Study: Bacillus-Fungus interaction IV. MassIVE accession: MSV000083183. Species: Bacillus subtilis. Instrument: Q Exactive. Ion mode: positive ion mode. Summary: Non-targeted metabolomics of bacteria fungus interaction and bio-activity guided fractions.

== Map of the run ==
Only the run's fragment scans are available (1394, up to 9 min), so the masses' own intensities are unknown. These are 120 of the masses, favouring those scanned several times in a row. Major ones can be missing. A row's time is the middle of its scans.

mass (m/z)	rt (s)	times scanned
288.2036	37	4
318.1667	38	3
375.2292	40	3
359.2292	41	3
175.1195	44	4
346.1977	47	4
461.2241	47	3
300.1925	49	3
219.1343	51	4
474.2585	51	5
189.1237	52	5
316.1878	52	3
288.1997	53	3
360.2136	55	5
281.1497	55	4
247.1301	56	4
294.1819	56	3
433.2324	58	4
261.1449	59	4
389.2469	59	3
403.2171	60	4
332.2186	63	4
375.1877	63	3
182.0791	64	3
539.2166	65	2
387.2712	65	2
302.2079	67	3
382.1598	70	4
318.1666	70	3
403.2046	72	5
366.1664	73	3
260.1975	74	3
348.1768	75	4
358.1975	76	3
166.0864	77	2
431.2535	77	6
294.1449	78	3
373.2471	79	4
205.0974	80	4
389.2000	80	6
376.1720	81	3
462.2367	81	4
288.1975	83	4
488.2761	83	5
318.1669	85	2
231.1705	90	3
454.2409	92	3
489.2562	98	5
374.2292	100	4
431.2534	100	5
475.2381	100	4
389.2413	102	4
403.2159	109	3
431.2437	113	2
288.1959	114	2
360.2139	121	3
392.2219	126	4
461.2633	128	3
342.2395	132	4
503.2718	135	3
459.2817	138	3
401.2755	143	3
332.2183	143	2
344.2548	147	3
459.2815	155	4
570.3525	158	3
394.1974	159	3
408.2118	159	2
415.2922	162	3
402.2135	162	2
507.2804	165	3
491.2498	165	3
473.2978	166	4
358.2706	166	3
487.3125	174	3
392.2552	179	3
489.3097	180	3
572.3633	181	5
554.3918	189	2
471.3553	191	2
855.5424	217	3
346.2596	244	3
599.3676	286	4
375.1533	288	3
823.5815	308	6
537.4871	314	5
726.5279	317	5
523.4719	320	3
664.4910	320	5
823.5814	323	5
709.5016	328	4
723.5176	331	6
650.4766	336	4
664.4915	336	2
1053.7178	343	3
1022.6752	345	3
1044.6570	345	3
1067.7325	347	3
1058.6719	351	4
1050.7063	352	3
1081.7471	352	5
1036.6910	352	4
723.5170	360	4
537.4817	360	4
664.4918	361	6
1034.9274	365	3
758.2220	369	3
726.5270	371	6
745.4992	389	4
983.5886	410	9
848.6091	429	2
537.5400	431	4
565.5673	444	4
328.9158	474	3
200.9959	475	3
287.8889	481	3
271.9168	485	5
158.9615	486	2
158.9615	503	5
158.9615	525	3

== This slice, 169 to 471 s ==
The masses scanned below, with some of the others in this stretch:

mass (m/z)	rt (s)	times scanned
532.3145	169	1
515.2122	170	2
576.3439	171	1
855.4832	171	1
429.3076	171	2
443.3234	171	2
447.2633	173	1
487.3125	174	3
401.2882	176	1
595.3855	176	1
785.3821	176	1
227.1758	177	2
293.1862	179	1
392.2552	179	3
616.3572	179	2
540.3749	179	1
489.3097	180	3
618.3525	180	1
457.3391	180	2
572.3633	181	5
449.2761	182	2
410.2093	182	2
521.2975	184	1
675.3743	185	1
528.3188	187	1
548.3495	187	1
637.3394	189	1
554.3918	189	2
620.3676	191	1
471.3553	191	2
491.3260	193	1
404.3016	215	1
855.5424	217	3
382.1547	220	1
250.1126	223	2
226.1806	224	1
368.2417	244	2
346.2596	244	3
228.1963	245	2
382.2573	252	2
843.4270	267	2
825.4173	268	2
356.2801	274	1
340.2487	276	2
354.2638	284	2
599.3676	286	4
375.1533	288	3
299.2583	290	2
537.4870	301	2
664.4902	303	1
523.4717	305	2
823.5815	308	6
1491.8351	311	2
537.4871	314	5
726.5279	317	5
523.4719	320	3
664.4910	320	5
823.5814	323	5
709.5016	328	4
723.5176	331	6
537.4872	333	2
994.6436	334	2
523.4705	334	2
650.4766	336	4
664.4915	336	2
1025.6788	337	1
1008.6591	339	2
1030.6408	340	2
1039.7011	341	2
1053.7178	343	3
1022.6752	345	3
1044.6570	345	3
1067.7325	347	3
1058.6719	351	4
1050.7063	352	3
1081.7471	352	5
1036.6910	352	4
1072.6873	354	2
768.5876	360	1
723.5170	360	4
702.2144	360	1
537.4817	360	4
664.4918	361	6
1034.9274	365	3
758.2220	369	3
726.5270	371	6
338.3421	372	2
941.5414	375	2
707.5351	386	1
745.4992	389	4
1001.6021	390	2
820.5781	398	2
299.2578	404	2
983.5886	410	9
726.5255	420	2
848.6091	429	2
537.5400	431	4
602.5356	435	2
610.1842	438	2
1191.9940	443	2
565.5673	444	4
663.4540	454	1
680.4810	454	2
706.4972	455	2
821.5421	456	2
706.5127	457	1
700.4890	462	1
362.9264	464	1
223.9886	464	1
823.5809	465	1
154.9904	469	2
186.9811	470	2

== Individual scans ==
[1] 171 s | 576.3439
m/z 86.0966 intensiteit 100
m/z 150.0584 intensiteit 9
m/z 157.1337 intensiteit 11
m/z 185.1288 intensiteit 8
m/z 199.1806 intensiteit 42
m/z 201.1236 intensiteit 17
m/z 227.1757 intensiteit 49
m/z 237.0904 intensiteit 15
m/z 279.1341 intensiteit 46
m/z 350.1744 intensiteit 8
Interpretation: Likely formula C26H49N5O7S ([M+H]+, ion C26H50N5O7S+). Estimated probability 0.83.
Fragment ions:
350.1744 = C14H28N3O5S+
279.1341 = C14H19N2O4+
227.1757 = C12H23N2O2+
201.1236 = C9H17N2O3+
199.1806 = C11H23N2O+
185.1288 = C9H17N2O2+
157.1337 = C8H17N2O+
150.0584 = C5H12NO2S+
86.0966 = C5H12N+

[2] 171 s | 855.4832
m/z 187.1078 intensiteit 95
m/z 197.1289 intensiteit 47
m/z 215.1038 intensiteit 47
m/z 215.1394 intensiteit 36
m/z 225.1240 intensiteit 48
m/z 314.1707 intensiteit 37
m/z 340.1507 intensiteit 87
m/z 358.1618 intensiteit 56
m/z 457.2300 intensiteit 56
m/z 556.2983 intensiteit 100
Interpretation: Unknown.

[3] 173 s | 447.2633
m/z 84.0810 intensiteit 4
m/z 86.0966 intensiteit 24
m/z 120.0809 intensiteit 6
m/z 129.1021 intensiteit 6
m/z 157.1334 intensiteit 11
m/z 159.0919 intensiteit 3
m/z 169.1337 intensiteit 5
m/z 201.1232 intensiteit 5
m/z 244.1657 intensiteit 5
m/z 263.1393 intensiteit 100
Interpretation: Fragments with one fitting formula: 120.0809 C8H10N+, 86.0966 C5H12N+. Possible markers: 86.0966 (leucine or isoleucine immonium).

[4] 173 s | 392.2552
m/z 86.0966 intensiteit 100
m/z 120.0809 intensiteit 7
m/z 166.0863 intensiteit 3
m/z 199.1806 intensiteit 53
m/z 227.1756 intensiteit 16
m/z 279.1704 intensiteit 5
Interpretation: [M+H]+ of C21H33N3O4; a weak lead is Leu-Leu-Phe, CC(C)CC(N)C(=O)NC(CC(C)C)C(=O)NC(Cc1ccccc1)C(=O)O or something close to it. Estimated probability 0.52. Likely class: Polypeptides.
Fragment ions:
279.1704 = C15H23N2O3+ (C6H11NO lost)
227.1756 = C12H23N2O2+ (C9H11NO2 lost)
199.1806 = C11H23N2O+ (C10H11NO3 lost)
120.0809 = C8H10N+
86.0966 = C5H12N+
Chance of each structure for C21H33N3O4 [M+H]+:
0.21 Leu-Leu-Phe, CC(C)CC(N)C(=O)NC(CC(C)C)C(=O)NC(Cc1ccccc1)C(=O)O
0.05 Ile-Leu-Phe, CCC(C)C(N)C(=O)NC(CC(C)C)C(=O)NC(Cc1ccccc1)C(=O)O
0.05 Leu-Ile-Phe, CCC(C)C(NC(=O)C(N)CC(C)C)C(=O)NC(Cc1ccccc1)C(=O)O
0.04 Ile-Ile-Phe, CCC(C)C(N)C(=O)NC(C(=O)NC(Cc1ccccc1)C(=O)O)C(C)CC
0.65 other

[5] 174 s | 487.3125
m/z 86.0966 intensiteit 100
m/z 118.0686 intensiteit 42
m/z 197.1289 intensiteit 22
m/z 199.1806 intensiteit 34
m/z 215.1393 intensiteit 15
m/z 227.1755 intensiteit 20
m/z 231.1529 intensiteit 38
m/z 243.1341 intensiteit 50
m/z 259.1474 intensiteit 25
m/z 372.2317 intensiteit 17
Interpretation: Likely formula C23H42N4O7 ([M+H]+, ion C23H43N4O7+). A better scan would help confirm this. Estimated probability 0.87.
Fragment ions:
259.1474 = C20H19+
243.1341 = C11H19N2O4+
227.1755 = C12H23N2O2+
215.1393 = C10H19N2O3+
199.1806 = C11H23N2O+
197.1289 = C10H17N2O2+
86.0966 = C5H12N+

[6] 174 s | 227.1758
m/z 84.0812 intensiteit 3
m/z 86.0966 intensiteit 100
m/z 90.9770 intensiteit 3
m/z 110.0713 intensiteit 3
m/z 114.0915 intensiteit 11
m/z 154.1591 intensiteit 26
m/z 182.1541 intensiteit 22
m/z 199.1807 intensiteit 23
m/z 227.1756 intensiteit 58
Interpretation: [M+H]+ of C12H22N2O2; a weak lead is Cyclo(L-leucyl-leucyl), CC(C)CC1NC(=O)C(CC(C)C)NC1=O or something close to it. Estimated probability 0.50. Likely class: Carboxylic acids and derivatives.
Fragment ions:
227.1756 = C12H23N2O2+ precursor
199.1807 = C11H23N2O+ (CO lost)
182.1541 = C11H20NO+ (CH3NO lost)
154.1591 = C10H20N+ (C2H3NO2 lost)
114.0915 = C6H12NO+ (C6H11NO lost)
86.0966 = C5H12N+ (C7H11NO2 lost)

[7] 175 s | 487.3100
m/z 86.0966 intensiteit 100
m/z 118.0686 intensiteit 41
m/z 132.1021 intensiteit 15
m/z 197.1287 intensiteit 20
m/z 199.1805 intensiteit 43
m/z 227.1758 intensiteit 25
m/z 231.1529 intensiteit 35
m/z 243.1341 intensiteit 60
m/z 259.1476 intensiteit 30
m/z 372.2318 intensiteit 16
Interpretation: Fragments with one fitting formula: 132.1021 C6H14NO2+, 86.0966 C5H12N+. Possible markers: 86.0966 (leucine or isoleucine immonium).

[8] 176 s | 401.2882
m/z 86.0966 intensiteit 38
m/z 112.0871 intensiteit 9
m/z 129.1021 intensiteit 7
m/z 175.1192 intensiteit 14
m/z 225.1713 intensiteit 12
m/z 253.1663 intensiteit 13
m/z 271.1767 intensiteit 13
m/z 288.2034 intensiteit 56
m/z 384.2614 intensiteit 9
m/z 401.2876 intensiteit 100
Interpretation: [M+H]+ of C18H36N6O4; probably isoleucylleucylarginine, CCC(C)C(N)C(=O)NC(CC(C)C)C(=O)NC(CCCN=C(N)N)C(=O)O or a near isomer. Estimated probability 0.86. Likely class: Polypeptides.
Fragment ions:
401.2876 = C18H37N6O4+ precursor
384.2614 = C18H34N5O4+ (NH3 lost)
288.2034 = C12H26N5O3+ (C6H11NO lost)
271.1767 = C12H23N4O3+ (C6H14N2O lost)
253.1663 = C12H21N4O2+ (C6H16N2O2 lost)
225.1713 = C11H21N4O+ (C7H16N2O3 lost)
175.1192 = C6H15N4O2+
129.1021 = C6H13N2O+
112.0871 = C5H10N3+
86.0966 = C5H12N+

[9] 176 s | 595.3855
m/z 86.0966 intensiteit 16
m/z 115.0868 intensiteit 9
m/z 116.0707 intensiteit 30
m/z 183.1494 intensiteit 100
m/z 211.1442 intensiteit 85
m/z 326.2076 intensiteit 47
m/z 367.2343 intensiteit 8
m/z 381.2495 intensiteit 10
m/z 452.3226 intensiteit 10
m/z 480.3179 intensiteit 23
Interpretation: Fragments with one fitting formula: 116.0707 C5H10NO2+, 115.0868 C5H11N2O+, 86.0966 C5H12N+. Possible markers: 86.0966 (leucine or isoleucine immonium).

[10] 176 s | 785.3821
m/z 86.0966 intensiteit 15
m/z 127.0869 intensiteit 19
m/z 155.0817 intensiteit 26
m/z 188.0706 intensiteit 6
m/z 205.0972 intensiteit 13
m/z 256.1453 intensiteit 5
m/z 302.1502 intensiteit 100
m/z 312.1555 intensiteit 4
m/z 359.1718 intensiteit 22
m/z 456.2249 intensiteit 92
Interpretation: Fragments with one fitting formula: 155.0817 C7H11N2O2+, 127.0869 C6H11N2O+, 86.0966 C5H12N+.

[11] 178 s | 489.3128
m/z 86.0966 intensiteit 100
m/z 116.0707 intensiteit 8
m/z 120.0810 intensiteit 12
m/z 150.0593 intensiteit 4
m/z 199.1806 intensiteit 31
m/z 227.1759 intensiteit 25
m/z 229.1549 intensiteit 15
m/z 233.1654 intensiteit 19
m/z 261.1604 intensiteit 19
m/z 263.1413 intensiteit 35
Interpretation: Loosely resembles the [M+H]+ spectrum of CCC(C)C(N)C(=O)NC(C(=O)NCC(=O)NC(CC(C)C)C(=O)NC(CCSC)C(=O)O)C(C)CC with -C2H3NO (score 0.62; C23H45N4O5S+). Fragments with one fitting formula: 120.0810 C8H10N+, 116.0707 C5H10NO2+, 86.0966 C5H12N+. Possible markers: 86.0966 (leucine or isoleucine immonium).

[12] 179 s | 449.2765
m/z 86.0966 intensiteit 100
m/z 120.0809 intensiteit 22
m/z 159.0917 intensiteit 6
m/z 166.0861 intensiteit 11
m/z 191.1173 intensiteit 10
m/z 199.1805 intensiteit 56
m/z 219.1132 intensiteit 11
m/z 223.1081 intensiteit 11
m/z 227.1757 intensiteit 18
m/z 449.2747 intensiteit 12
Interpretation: [M+H]+ of C23H36N4O5; a weak lead is CC(C)CC(N)C(=O)NC(CC(C)C)C(=O)NCC(=O)NC(Cc1ccccc1)C(=O)O or something close to it. Estimated probability 0.52.
Fragment ions:
449.2747 = C23H37N4O5+ precursor
227.1757 = C12H23N2O2+
223.1081 = C11H15N2O3+
219.1132 = C12H15N2O2+
199.1805 = C11H23N2O+
191.1173 = C11H15N2O+
166.0861 = C9H12NO2+
159.0917 = C10H11N2+
120.0809 = C8H10N+
86.0966 = C5H12N+
Chance of each structure for C23H36N4O5 [M+H]+:
0.18 CC(C)CC(N)C(=O)NC(CC(C)C)C(=O)NCC(=O)NC(Cc1ccccc1)C(=O)O
0.82 other

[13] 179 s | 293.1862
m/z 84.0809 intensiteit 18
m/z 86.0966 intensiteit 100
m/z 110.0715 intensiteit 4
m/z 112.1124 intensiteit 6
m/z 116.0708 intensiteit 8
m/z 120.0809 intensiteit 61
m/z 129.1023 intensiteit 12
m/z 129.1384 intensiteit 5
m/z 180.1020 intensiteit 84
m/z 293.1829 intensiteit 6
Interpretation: [M+H]+ of C16H24N2O3; a weak lead is COC(=O)C(Cc1ccccc1)NC(=O)C(N)CC(C)C or something close to it. Estimated probability 0.69.
Fragment ions:
293.1829 = C16H25N2O3+ precursor
180.1020 = C10H14NO2+ (C6H11NO lost)
129.1384 = C7H17N2+ (C9H8O3 lost)
129.1023 = C6H13N2O+ (C10H12O2 lost)
120.0809 = C8H10N+ (C8H15NO3 lost)
116.0708 = C5H10NO2+ (C11H15NO lost)
112.1124 = C7H14N+ (C9H11NO3 lost)
86.0966 = C5H12N+
84.0809 = C5H10N+

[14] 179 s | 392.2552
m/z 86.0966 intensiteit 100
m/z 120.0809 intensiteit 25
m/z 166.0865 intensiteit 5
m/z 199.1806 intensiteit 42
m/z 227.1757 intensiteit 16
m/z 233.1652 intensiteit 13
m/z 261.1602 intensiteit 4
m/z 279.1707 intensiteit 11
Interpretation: Likely formula C21H33N3O4 ([M+H]+, ion C21H34N3O4+). Estimated probability 1.00. Likely class: Polypeptides.
Fragment ions:
279.1707 = C15H23N2O3+ (C6H11NO lost)
261.1602 = C15H21N2O2+ (C6H13NO2 lost)
233.1652 = C14H21N2O+ (C7H13NO3 lost)
227.1757 = C12H23N2O2+ (C9H11NO2 lost)
199.1806 = C11H23N2O+ (C10H11NO3 lost)
166.0865 = C9H12NO2+
120.0809 = C8H10N+
86.0966 = C5H12N+
Chance of each structure for C21H33N3O4 [M+H]+:
0.14 Leu-Leu-Phe, CC(C)CC(N)C(=O)NC(CC(C)C)C(=O)NC(Cc1ccccc1)C(=O)O
0.05 Ile-Leu-Phe, CCC(C)C(N)C(=O)NC(CC(C)C)C(=O)NC(Cc1ccccc1)C(=O)O
0.04 Ile-Ile-Phe, CCC(C)C(N)C(=O)NC(C(=O)NC(Cc1ccccc1)C(=O)O)C(C)CC
0.03 Leu-Ile-Phe, CCC(C)C(NC(=O)C(N)CC(C)C)C(=O)NC(Cc1ccccc1)C(=O)O
0.74 other

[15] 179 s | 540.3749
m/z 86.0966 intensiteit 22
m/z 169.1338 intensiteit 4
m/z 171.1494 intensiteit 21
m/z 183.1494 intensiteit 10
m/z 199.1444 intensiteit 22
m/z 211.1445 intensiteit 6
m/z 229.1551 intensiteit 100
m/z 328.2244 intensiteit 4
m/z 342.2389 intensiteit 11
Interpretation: Likely formula C27H49N5O6 ([M+H]+, ion C27H50N5O6+). Estimated probability 0.89.
Fragment ions:
342.2389 = C17H32N3O4+ (C10H18N2O2 lost)
229.1551 = C11H21N2O3+
211.1445 = C11H19N2O2+
199.1444 = C10H19N2O2+
183.1494 = C10H19N2O+
171.1494 = C9H19N2O+
86.0966 = C5H12N+

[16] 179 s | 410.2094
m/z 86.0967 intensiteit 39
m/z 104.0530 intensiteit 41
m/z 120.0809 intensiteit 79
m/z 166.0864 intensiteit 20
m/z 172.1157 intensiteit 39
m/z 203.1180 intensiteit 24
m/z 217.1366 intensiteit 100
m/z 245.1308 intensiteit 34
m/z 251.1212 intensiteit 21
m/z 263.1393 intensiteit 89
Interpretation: [M+H]+ of C20H31N3O4S; a weak lead is Phe-Leu-Met, CSCCC(NC(=O)C(CC(C)C)NC(=O)C(N)Cc1ccccc1)C(=O)O or something close to it. Estimated probability 0.52. Likely class: Polypeptides.
Fragment ions:
263.1393 = C14H19N2O3+ (C6H13NOS lost)
251.1212 = C13H19N2OS+ (C7H13NO3 lost)
217.1366 = C10H21N2OS+ (C10H11NO3 lost)
203.1180 = C12H15N2O+
172.1157 = C9H18NS+
166.0864 = C9H12NO2+
120.0809 = C8H10N+
104.0530 = C4H10NS+
86.0967 = C5H12N+

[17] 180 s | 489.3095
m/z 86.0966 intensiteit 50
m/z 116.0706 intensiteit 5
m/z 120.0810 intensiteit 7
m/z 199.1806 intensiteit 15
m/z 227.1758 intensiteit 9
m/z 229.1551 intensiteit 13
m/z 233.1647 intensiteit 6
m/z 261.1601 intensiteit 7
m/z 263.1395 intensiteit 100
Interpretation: Tentative composition C26H41N4O5+. Estimated probability 0.86.
Fragment ions:
263.1395 = C14H19N2O3+
261.1601 = C15H21N2O2+
233.1647 = C14H21N2O+
229.1551 = C11H21N2O3+
227.1758 = C12H23N2O2+
199.1806 = C11H23N2O+
120.0810 = C8H10N+
116.0706 = C5H10NO2+
86.0966 = C5H12N+

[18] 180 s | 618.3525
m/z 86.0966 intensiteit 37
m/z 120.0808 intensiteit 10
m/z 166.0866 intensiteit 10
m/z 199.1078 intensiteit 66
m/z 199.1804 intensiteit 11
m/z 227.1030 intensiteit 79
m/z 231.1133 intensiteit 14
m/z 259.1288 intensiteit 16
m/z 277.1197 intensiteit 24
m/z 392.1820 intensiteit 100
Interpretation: Tentative composition C28H50N5O10+. What was isolated is the M+2 isotope of that ion. Estimated probability 0.62.

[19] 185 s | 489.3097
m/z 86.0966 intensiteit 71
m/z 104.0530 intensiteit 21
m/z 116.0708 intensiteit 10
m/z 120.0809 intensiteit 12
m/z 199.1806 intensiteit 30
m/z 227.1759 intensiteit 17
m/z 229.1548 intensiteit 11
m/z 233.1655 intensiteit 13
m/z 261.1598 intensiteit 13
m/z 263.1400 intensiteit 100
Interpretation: Tentative composition C26H41N4O5+. A better scan would help confirm this. Estimated probability 0.73.
Fragment ions:
263.1400 = C14H19N2O3+
261.1598 = C15H21N2O2+
233.1655 = C14H21N2O+
229.1548 = C11H21N2O3+
227.1759 = C12H23N2O2+
199.1806 = C11H23N2O+
120.0809 = C8H10N+
116.0708 = C5H10NO2+
86.0966 = C5H12N+

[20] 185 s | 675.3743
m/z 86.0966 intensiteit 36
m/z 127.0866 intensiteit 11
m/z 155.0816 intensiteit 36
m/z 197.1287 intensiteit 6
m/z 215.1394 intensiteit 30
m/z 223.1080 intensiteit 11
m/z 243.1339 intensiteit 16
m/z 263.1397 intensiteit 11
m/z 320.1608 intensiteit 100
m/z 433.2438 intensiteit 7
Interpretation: Likely formula C33H50N6O9 ([M+H]+, ion C33H51N6O9+). Estimated probability 0.89. Likely class: Polypeptides.
Fragment ions:
320.1608 = C16H22N3O4+
263.1397 = C14H19N2O3+
243.1339 = C11H19N2O4+
223.1080 = C11H15N2O3+
215.1394 = C10H19N2O3+
197.1287 = C10H17N2O2+
155.0816 = C7H11N2O2+
127.0866 = C6H11N2O+
86.0966 = C5H12N+

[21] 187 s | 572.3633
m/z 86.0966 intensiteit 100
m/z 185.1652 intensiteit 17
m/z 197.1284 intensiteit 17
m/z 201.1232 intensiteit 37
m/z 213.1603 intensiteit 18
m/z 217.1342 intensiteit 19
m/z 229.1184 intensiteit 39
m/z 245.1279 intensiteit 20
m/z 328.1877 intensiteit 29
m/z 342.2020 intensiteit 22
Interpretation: Likely formula C27H49N5O8 ([M+H]+, ion C27H50N5O8+). A better scan would help confirm this. Estimated probability 0.80.
Fragment ions:
342.2020 = C16H28N3O5+
328.1877 = C15H26N3O5+
245.1279 = C14H17N2O2+
229.1184 = C10H17N2O4+
217.1342 = C13H17N2O+
213.1603 = C11H21N2O2+
201.1232 = C9H17N2O3+
197.1284 = C10H17N2O2+
185.1652 = C10H21N2O+
86.0966 = C5H12N+

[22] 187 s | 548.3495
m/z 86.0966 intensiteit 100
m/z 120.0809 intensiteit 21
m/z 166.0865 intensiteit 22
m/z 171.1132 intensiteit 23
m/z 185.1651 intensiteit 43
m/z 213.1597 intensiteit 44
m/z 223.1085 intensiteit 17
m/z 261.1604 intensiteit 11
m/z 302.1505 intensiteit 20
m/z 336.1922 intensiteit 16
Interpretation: Formula candidates: C33H46N3O4+, score 0.21. Fragments with one fitting formula: 171.1132 C8H15N2O2+, 120.0809 C8H10N+, 86.0966 C5H12N+. Possible markers: 120.0809 (phenylalanine immonium), 86.0966 (leucine or isoleucine immonium).

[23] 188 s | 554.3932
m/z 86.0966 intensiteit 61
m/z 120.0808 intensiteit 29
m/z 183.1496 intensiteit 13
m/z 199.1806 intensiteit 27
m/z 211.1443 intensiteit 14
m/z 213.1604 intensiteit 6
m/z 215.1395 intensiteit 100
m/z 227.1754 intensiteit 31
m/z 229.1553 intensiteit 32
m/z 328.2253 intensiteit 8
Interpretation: Likely formula C28H51N5O6 ([M+H]+, ion C28H52N5O6+). Estimated probability 0.89.
Fragment ions:
229.1553 = C11H21N2O3+
227.1754 = C12H23N2O2+
215.1395 = C10H19N2O3+
213.1604 = C11H21N2O2+
211.1443 = C11H19N2O2+
199.1806 = C11H23N2O+
183.1496 = C10H19N2O+
120.0808 = C8H10N+
86.0966 = C5H12N+

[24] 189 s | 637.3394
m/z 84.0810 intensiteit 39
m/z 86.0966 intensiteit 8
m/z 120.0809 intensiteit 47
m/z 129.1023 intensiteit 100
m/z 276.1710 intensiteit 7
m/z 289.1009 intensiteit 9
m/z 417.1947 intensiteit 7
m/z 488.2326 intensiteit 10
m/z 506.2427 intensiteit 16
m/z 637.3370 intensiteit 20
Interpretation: Likely formula C30H48N6O7S ([M+H]+, ion C30H49N6O7S+). Estimated probability 0.89. Likely class: Polypeptides.
Fragment ions:
637.3370 = C30H49N6O7S+ precursor
506.2427 = C24H36N5O5S+ (C6H13NO2 lost)
488.2326 = C24H34N5O4S+ (C6H15NO3 lost)
276.1710 = C15H22N3O2+
129.1023 = C6H13N2O+
120.0809 = C8H10N+
86.0966 = C5H12N+
84.0810 = C5H10N+

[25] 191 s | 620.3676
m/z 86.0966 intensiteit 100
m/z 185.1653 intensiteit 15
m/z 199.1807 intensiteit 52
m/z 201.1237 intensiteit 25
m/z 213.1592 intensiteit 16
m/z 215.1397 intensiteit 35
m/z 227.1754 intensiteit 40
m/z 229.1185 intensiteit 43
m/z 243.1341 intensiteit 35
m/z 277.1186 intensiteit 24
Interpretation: Likely formula C31H49N5O8 ([M+H]+, ion C31H50N5O8+). Estimated probability 0.88.
Fragment ions:
277.1186 = C14H17N2O4+
243.1341 = C11H19N2O4+
229.1185 = C10H17N2O4+
227.1754 = C12H23N2O2+
215.1397 = C10H19N2O3+
213.1592 = C11H21N2O2+
201.1237 = C9H17N2O3+
199.1807 = C11H23N2O+
185.1653 = C10H21N2O+
86.0966 = C5H12N+
Chance of each structure for C31H49N5O8 [M+H]+:
0.12 CC(C)CC(N)C(=O)NC(CC(C)C)C(=O)NC(C(=O)NC(CCC(=O)O)C(=O)NC(Cc1ccccc1)C(=O)O)C(C)C (in silico)
0.03 CC(C)CC(N)C(=O)NC(CC(C)C)C(=O)NC(CCC(=O)O)C(=O)NC(C(=O)NC(Cc1ccccc1)C(=O)O)C(C)C (in silico)
0.03 CCC(C)C(N)C(=O)NC(C(=O)NC(C(=O)NC(CCC(=O)O)C(=O)NC(Cc1ccccc1)C(=O)O)C(C)C)C(C)CC (in silico)
0.82 other

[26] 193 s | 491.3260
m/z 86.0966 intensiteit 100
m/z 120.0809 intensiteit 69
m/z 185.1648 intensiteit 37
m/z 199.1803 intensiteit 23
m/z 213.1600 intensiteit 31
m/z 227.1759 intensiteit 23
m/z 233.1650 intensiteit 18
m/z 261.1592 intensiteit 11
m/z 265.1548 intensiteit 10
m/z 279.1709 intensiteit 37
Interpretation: Likely formula C26H42N4O5 ([M+H]+, ion C26H43N4O5+). Estimated probability 0.98. Likely class: Polypeptides.
Fragment ions:
279.1709 = C15H23N2O3+
265.1548 = C14H21N2O3+
261.1592 = C15H21N2O2+
233.1650 = C14H21N2O+
227.1759 = C12H23N2O2+
213.1600 = C11H21N2O2+
199.1803 = C11H23N2O+
185.1648 = C10H21N2O+
120.0809 = C8H10N+
86.0966 = C5H12N+
Chance of each structure for C26H42N4O5 [M+H]+:
0.06 CC(C)CC(N)C(=O)NC(C(=O)NC(CC(C)C)C(=O)NC(Cc1ccccc1)C(=O)O)C(C)C (in silico)
0.05 CC(C)CC(N)C(=O)NC(CC(C)C)C(=O)NC(C(=O)NC(Cc1ccccc1)C(=O)O)C(C)C
0.89 other

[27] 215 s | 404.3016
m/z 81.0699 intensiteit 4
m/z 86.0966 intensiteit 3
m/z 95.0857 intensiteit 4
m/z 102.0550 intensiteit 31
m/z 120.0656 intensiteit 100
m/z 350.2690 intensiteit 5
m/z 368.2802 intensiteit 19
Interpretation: Likely formula C21H41NO6 ([M+H]+, ion C21H42NO6+). Estimated probability 0.87.
Fragment ions:
368.2802 = C21H38NO4+ (2 H2O lost)
350.2690 = C21H36NO3+ (3 H2O lost)
120.0656 = C4H10NO3+
102.0550 = C4H8NO2+

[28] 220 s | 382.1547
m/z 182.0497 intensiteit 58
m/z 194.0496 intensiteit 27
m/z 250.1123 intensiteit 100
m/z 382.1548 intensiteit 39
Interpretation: [M+H]+ of C16H23N5O4S, probably CSc1nc(NCC=C(C)C)c2ncn(C3OC(CO)C(O)C3O)c2n1. Estimated probability 0.77.
Fragment ions:
382.1548 = C16H24N5O4S+ precursor
250.1123 = C11H16N5S+ (piece *n1cnc2c(NCC=C(C)C)nc(SC)nc21)
194.0496 = C7H8N5S+ (C9H16O4 lost)
182.0497 = C6H8N5S+
Chance of each structure for C16H23N5O4S [M+H]+:
0.77 CSc1nc(NCC=C(C)C)c2ncn(C3OC(CO)C(O)C3O)c2n1
0.23 other

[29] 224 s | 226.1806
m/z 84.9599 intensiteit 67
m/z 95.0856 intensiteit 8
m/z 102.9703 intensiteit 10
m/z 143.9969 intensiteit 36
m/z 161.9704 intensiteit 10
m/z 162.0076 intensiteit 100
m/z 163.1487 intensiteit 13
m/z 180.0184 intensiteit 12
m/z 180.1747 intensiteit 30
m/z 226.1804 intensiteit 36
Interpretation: Tentative composition C13H24NO2+. Some main peaks are unassigned, so the spectrum may be mixed.

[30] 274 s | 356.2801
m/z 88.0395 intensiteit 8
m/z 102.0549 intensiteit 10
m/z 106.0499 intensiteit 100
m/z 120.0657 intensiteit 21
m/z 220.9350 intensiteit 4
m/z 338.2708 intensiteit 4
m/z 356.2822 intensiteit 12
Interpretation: [M+H]+ of FA 17:1 amide of serine, C20H37NO4. Estimated probability 0.93.
Fragment ions:
356.2822 = C20H38NO4+ precursor
338.2708 = C20H36NO3+ (H2O lost)
120.0657 = C4H10NO3+
106.0499 = C3H8NO3+
102.0549 = C4H8NO2+
88.0395 = C3H6NO2+

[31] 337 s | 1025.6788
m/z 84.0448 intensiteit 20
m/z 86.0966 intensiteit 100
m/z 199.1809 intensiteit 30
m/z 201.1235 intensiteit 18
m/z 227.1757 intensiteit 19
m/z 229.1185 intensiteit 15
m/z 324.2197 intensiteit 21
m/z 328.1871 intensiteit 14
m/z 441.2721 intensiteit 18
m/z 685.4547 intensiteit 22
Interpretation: Fragments with one fitting formula: 86.0966 C5H12N+, 84.0448 C4H6NO+. Possible markers: 86.0966 (leucine or isoleucine immonium), 84.0448 (glutamate or glutamine fragment).

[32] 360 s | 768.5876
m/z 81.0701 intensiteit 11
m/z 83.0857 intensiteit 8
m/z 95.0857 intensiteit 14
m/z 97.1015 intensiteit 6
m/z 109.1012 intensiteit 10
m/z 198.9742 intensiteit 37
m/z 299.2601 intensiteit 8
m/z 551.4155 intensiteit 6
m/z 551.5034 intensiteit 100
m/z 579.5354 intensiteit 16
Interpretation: Fragments with one fitting formula: 109.1012 C8H13+, 97.1015 C7H13+, 95.0857 C7H11+, 83.0857 C6H11+, 81.0701 C6H9+.

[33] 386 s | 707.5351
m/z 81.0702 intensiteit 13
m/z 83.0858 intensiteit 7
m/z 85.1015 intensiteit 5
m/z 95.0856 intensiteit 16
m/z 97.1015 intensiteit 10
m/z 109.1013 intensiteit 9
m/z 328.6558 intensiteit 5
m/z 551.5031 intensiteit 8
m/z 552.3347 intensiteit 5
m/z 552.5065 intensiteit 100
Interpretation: Tentative composition C37H76N2O8P+.

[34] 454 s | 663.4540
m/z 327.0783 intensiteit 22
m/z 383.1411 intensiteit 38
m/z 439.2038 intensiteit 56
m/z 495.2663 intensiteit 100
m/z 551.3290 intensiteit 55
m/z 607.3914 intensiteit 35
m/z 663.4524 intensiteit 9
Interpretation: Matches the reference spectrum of Tris(2,4-di-tert-butylphenyl)phosphate. Formula C42H63O4P, ion [M+H]+, structure CC(C)(C)c1ccc(OP(=O)(Oc2ccc(C(C)(C)C)cc2C(C)(C)C)Oc2ccc(C(C)(C)C)cc2C(C)(C)C)c(C(C)(C)C)c1.
Fragment ions:
663.4524 = C42H64O4P+ precursor
607.3914 = C38H56O4P+ (C4H8 lost)
551.3290 = C34H48O4P+ (C8H16 lost)
495.2663 = C30H40O4P+ (C12H24 lost)
439.2038 = C26H32O4P+
383.1411 = C22H24O4P+

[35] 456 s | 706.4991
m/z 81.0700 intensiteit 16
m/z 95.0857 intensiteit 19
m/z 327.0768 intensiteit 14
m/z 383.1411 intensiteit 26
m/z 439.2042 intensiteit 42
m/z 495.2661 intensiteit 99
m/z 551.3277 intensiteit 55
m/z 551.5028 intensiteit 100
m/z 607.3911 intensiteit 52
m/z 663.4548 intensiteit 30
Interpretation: Fragments with one fitting formula: 95.0857 C7H11+, 81.0700 C6H9+.

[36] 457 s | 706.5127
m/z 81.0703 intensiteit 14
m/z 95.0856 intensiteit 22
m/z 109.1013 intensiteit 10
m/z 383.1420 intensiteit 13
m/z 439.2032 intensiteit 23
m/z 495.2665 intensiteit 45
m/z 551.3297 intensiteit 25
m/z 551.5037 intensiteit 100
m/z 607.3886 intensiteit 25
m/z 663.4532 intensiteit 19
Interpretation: Formula candidates: C37H72NO11+, score 0.17. Fragments with one fitting formula: 109.1013 C8H13+, 95.0856 C7H11+, 81.0703 C6H9+.

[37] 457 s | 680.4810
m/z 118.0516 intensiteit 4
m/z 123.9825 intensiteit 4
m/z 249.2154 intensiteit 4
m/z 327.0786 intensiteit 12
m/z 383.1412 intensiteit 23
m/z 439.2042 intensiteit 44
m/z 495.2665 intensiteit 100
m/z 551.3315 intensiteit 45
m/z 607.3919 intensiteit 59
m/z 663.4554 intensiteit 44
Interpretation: Comes out with scan 34, and the two masses fit one molecule, C42H63O4P, as [M+H]+ there and [M+NH4]+ here. [M+NH4]+ of C42H63O4P, probably Tris(2,4-di-tert-butylphenyl)phosphate, CC(C)(C)c1ccc(OP(=O)(Oc2ccc(C(C)(C)C)cc2C(C)(C)C)Oc2ccc(C(C)(C)C)cc2C(C)(C)C)c(C(C)(C)C)c1. Estimated probability 0.84. Likely class: Organic phosphoric acids and derivatives.
Fragment ions:
663.4554 = C42H64O4P+ (NH3 lost)
607.3919 = C38H56O4P+ (C4H11N lost)
551.3315 = C34H48O4P+ (C8H19N lost)
495.2665 = C30H40O4P+ (C12H27N lost)
439.2042 = C26H32O4P+
383.1412 = C22H24O4P+
327.0786 = C18H16O4P+
Chance of each structure for C42H63O4P [M+NH4]+:
0.84 Tris(2,4-di-tert-butylphenyl)phosphate, CC(C)(C)c1ccc(OP(=O)(Oc2ccc(C(C)(C)C)cc2C(C)(C)C)Oc2ccc(C(C)(C)C)cc2C(C)(C)C)c(C(C)(C)C)c1
0.16 other

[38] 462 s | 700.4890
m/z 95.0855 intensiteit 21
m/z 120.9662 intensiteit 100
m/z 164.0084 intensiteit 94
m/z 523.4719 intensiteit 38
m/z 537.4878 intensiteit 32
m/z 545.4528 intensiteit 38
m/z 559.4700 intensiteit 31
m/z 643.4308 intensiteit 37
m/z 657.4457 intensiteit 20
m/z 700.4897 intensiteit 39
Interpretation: Composition C36H72NNaO8P+; not identified further. Estimated probability 0.97. Likely class: Glycerophospholipids.
Fragment ions:
700.4897 = C36H72NNaO8P+ precursor
657.4457 = C34H67NaO8P+ (C2H5N lost)
643.4308 = C33H65NaO8P+ (C3H7N lost)
559.4700 = C34H64NaO4+ (C2H8NO4P lost)
545.4528 = C33H62NaO4+ (C3H10NO4P lost)
164.0084 = C2H8NNaO4P+
95.0855 = C7H11+

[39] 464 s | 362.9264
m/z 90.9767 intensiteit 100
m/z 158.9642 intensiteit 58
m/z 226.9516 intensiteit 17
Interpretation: Likely salt cluster ion. Estimated probability 0.94.

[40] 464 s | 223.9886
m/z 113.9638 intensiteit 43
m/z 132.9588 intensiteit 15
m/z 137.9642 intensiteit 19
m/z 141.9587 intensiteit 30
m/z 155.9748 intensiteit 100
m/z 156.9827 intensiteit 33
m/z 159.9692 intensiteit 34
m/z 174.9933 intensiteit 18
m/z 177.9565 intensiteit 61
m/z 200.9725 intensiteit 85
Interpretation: Likely inorganic or metal-containing ion. Estimated probability 0.80.

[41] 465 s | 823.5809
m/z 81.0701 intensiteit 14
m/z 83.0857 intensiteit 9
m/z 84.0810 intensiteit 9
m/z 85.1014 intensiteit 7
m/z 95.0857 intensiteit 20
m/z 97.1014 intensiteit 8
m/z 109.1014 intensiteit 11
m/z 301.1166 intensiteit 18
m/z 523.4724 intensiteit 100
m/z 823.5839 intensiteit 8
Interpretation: [M+H]+ of C42H83N2O11P; a weak lead is CCCCCCCCCCCCCCC(=O)OCC(COP(=O)(O)OCC(O)COC(=O)C(N)CCCCN)OC(=O)CCCCCCCCCCCCCC or something close to it. Estimated probability 0.52. Likely class: Glycerophospholipids.
Fragment ions:
823.5839 = C42H84N2O11P+ precursor
523.4724 = C33H63O4+
301.1166 = C9H22N2O7P+
109.1014 = C8H13+
97.1014 = C7H13+
95.0857 = C7H11+
85.1014 = C6H13+
84.0810 = C5H10N+
83.0857 = C6H11+
81.0701 = C6H9+
Chance of each structure for C42H83N2O11P [M+H]+:
0.32 CCCCCCCCCCCCCCC(=O)OCC(COP(=O)(O)OCC(O)COC(=O)C(N)CCCCN)OC(=O)CCCCCCCCCCCCCC
0.06 CC(C)CCCCCCCCCCCC(=O)OCC(COP(=O)(O)OCC(O)COC(=O)C(N)CCCCN)OC(=O)CCCCCCCCCCCC(C)C (in silico)
0.62 other

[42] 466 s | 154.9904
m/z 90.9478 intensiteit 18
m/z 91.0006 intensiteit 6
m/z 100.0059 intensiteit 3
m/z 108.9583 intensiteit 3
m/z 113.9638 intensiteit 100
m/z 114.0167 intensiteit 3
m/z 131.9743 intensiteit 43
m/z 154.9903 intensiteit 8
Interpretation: Likely inorganic or metal-containing ion. Estimated probability 0.80.

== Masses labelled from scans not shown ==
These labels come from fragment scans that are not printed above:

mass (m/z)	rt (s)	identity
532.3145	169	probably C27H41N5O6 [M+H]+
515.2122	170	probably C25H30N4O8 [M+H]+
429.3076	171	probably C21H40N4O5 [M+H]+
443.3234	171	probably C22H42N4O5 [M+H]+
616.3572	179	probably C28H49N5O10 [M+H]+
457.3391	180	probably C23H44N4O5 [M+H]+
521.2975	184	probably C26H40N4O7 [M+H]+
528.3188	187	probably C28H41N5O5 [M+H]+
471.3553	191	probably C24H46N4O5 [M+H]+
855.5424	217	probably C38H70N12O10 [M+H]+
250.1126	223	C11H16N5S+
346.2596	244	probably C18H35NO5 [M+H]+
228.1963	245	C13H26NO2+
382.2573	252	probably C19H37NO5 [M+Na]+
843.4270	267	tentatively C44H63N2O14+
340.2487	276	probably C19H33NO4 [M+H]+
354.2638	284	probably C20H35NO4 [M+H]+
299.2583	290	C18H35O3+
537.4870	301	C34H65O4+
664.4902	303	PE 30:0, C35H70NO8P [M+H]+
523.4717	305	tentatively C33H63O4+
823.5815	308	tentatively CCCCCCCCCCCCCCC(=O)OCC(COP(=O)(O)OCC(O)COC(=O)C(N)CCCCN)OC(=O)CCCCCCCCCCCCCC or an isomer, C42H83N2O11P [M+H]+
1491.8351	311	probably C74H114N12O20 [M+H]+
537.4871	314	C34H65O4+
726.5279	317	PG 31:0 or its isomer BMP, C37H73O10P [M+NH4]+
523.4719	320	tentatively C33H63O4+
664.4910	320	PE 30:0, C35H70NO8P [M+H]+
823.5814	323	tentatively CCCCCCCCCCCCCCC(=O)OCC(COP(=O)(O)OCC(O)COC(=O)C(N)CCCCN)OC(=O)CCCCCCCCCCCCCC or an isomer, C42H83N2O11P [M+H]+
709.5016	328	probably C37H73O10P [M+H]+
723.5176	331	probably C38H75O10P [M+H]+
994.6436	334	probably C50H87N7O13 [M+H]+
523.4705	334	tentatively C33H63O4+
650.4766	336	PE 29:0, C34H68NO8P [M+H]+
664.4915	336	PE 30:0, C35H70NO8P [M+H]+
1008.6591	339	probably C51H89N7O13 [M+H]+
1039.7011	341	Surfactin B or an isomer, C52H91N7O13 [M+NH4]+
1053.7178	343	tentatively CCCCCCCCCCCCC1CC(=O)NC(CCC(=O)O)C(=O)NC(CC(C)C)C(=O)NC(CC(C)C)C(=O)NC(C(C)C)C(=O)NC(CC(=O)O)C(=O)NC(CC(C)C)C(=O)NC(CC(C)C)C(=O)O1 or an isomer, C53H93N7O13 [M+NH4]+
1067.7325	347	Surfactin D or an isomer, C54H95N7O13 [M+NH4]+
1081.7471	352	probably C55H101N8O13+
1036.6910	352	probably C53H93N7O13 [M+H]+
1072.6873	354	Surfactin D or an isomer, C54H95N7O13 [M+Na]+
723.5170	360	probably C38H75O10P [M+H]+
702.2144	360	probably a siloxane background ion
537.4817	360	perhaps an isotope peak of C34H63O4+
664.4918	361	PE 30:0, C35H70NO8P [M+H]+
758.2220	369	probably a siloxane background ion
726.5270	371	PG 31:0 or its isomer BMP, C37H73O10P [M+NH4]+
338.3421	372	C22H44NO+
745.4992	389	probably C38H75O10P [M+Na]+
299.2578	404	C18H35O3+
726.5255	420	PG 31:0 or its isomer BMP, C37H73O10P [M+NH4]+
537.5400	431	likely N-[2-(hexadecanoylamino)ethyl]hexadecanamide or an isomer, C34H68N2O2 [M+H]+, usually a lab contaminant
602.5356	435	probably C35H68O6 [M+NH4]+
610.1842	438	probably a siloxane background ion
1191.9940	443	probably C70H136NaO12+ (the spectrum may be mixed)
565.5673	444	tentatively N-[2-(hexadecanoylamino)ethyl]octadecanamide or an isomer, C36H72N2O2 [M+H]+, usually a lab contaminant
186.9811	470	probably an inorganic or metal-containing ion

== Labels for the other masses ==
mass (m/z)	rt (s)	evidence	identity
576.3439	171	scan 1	probably C26H49N5O7S [M+H]+
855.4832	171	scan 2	unknown
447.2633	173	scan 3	unknown
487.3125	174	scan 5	probably C23H42N4O7 [M+H]+
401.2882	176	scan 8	likely isoleucylleucylarginine or an isomer, C18H36N6O4 [M+H]+
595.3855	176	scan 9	unknown
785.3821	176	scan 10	unknown
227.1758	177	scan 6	tentatively Cyclo(L-leucyl-leucyl) or an isomer, C12H22N2O2 [M+H]+
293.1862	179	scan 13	tentatively COC(=O)C(Cc1ccccc1)NC(=O)C(N)CC(C)C or an isomer, C16H24N2O3 [M+H]+
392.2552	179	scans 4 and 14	tentatively Leu-Leu-Phe or an isomer, C21H33N3O4 [M+H]+
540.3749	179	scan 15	probably C27H49N5O6 [M+H]+
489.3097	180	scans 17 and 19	tentatively C26H41N4O5+
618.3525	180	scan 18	perhaps an isotope peak of C28H50N5O10+
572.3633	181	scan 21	probably C27H49N5O8 [M+H]+
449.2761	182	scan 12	tentatively CC(C)CC(N)C(=O)NC(CC(C)C)C(=O)NCC(=O)NC(Cc1ccccc1)C(=O)O or an isomer, C23H36N4O5 [M+H]+
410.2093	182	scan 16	tentatively Phe-Leu-Met or an isomer, C20H31N3O4S [M+H]+
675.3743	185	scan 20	probably C33H50N6O9 [M+H]+
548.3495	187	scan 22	unknown
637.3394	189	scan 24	probably C30H48N6O7S [M+H]+
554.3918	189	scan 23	probably C28H51N5O6 [M+H]+
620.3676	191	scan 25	probably C31H49N5O8 [M+H]+
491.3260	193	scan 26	probably C26H42N4O5 [M+H]+
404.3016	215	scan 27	probably C21H41NO6 [M+H]+
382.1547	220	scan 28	likely CSc1nc(NCC=C(C)C)c2ncn(C3OC(CO)C(O)C3O)c2n1, C16H23N5O4S [M+H]+
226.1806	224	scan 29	tentatively C13H24NO2+ (the spectrum may be mixed)
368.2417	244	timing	probably [M+Na]+ of the molecule that gives 346.2596 (C18H35NO5)
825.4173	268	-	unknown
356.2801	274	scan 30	FA 17:1 amide of serine, C20H37NO4 [M+H]+
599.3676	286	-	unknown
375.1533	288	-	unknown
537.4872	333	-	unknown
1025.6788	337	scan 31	unknown
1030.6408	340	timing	probably [M+Na]+ of the molecule that gives 1008.6591 (C51H89N7O13)
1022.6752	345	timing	probably [M+H]+ of the molecule that gives 1039.7011 (Surfactin B or an isomer)
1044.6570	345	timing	probably [M+Na]+ of the molecule that gives 1039.7011 (Surfactin B or an isomer)
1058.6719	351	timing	probably [M+Na]+ of the molecule that gives 1036.6910 (C53H93N7O13)
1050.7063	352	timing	probably [M+H]+ of the molecule that gives 1067.7325 (Surfactin D or an isomer)
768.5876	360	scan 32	unknown
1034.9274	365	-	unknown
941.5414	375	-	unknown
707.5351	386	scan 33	tentatively C37H76N2O8P+
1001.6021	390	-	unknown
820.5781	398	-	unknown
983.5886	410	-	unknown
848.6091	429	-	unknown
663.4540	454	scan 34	putatively Tris(2,4-di-tert-butylphenyl)phosphate, C42H63O4P [M+H]+, usually a lab contaminant
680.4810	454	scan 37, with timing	probably [M+NH4]+ of the molecule that gives 663.4540 (putatively Tris(2,4-di-tert-butylphenyl)phosphate), usually a lab contaminant
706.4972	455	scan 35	unknown
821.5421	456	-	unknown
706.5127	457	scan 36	unknown
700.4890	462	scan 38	C36H72NNaO8P+
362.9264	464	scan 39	probably a salt cluster ion
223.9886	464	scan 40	probably an inorganic or metal-containing ion
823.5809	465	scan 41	tentatively CCCCCCCCCCCCCCC(=O)OCC(COP(=O)(O)OCC(O)COC(=O)C(N)CCCCN)OC(=O)CCCCCCCCCCCCCC or an isomer, C42H83N2O11P [M+H]+
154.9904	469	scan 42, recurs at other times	probably an inorganic or metal-containing ion (perhaps background, or a peak's tail)

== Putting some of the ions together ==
- At 244 s, 2 masses probably come from one molecule, C18H35NO5: 346.2596 [M+H]+ and 368.2417 [M+Na]+.
- At 339 s, 2 masses probably come from one molecule, C51H89N7O13: 1008.6591 [M+H]+ and 1030.6408 [M+Na]+.
- At 341 s, 3 masses probably come from one molecule, Surfactin B or an isomer (C52H91N7O13): 1039.7011 [M+NH4]+, 1022.6752 [M+H]+ and 1044.6570 [M+Na]+.
- At 347 s, 2 masses probably come from one molecule, Surfactin D or an isomer (C54H95N7O13): 1067.7325 [M+NH4]+ and 1050.7063 [M+H]+.
- At 352 s, 2 masses probably come from one molecule, C53H93N7O13: 1036.6910 [M+H]+ and 1058.6719 [M+Na]+.
- At 454 s, 2 masses probably come from one molecule, putatively Tris(2,4-di-tert-butylphenyl)phosphate (C42H63O4P), usually a lab contaminant: 663.4540 [M+H]+ and 680.4810 [M+NH4]+.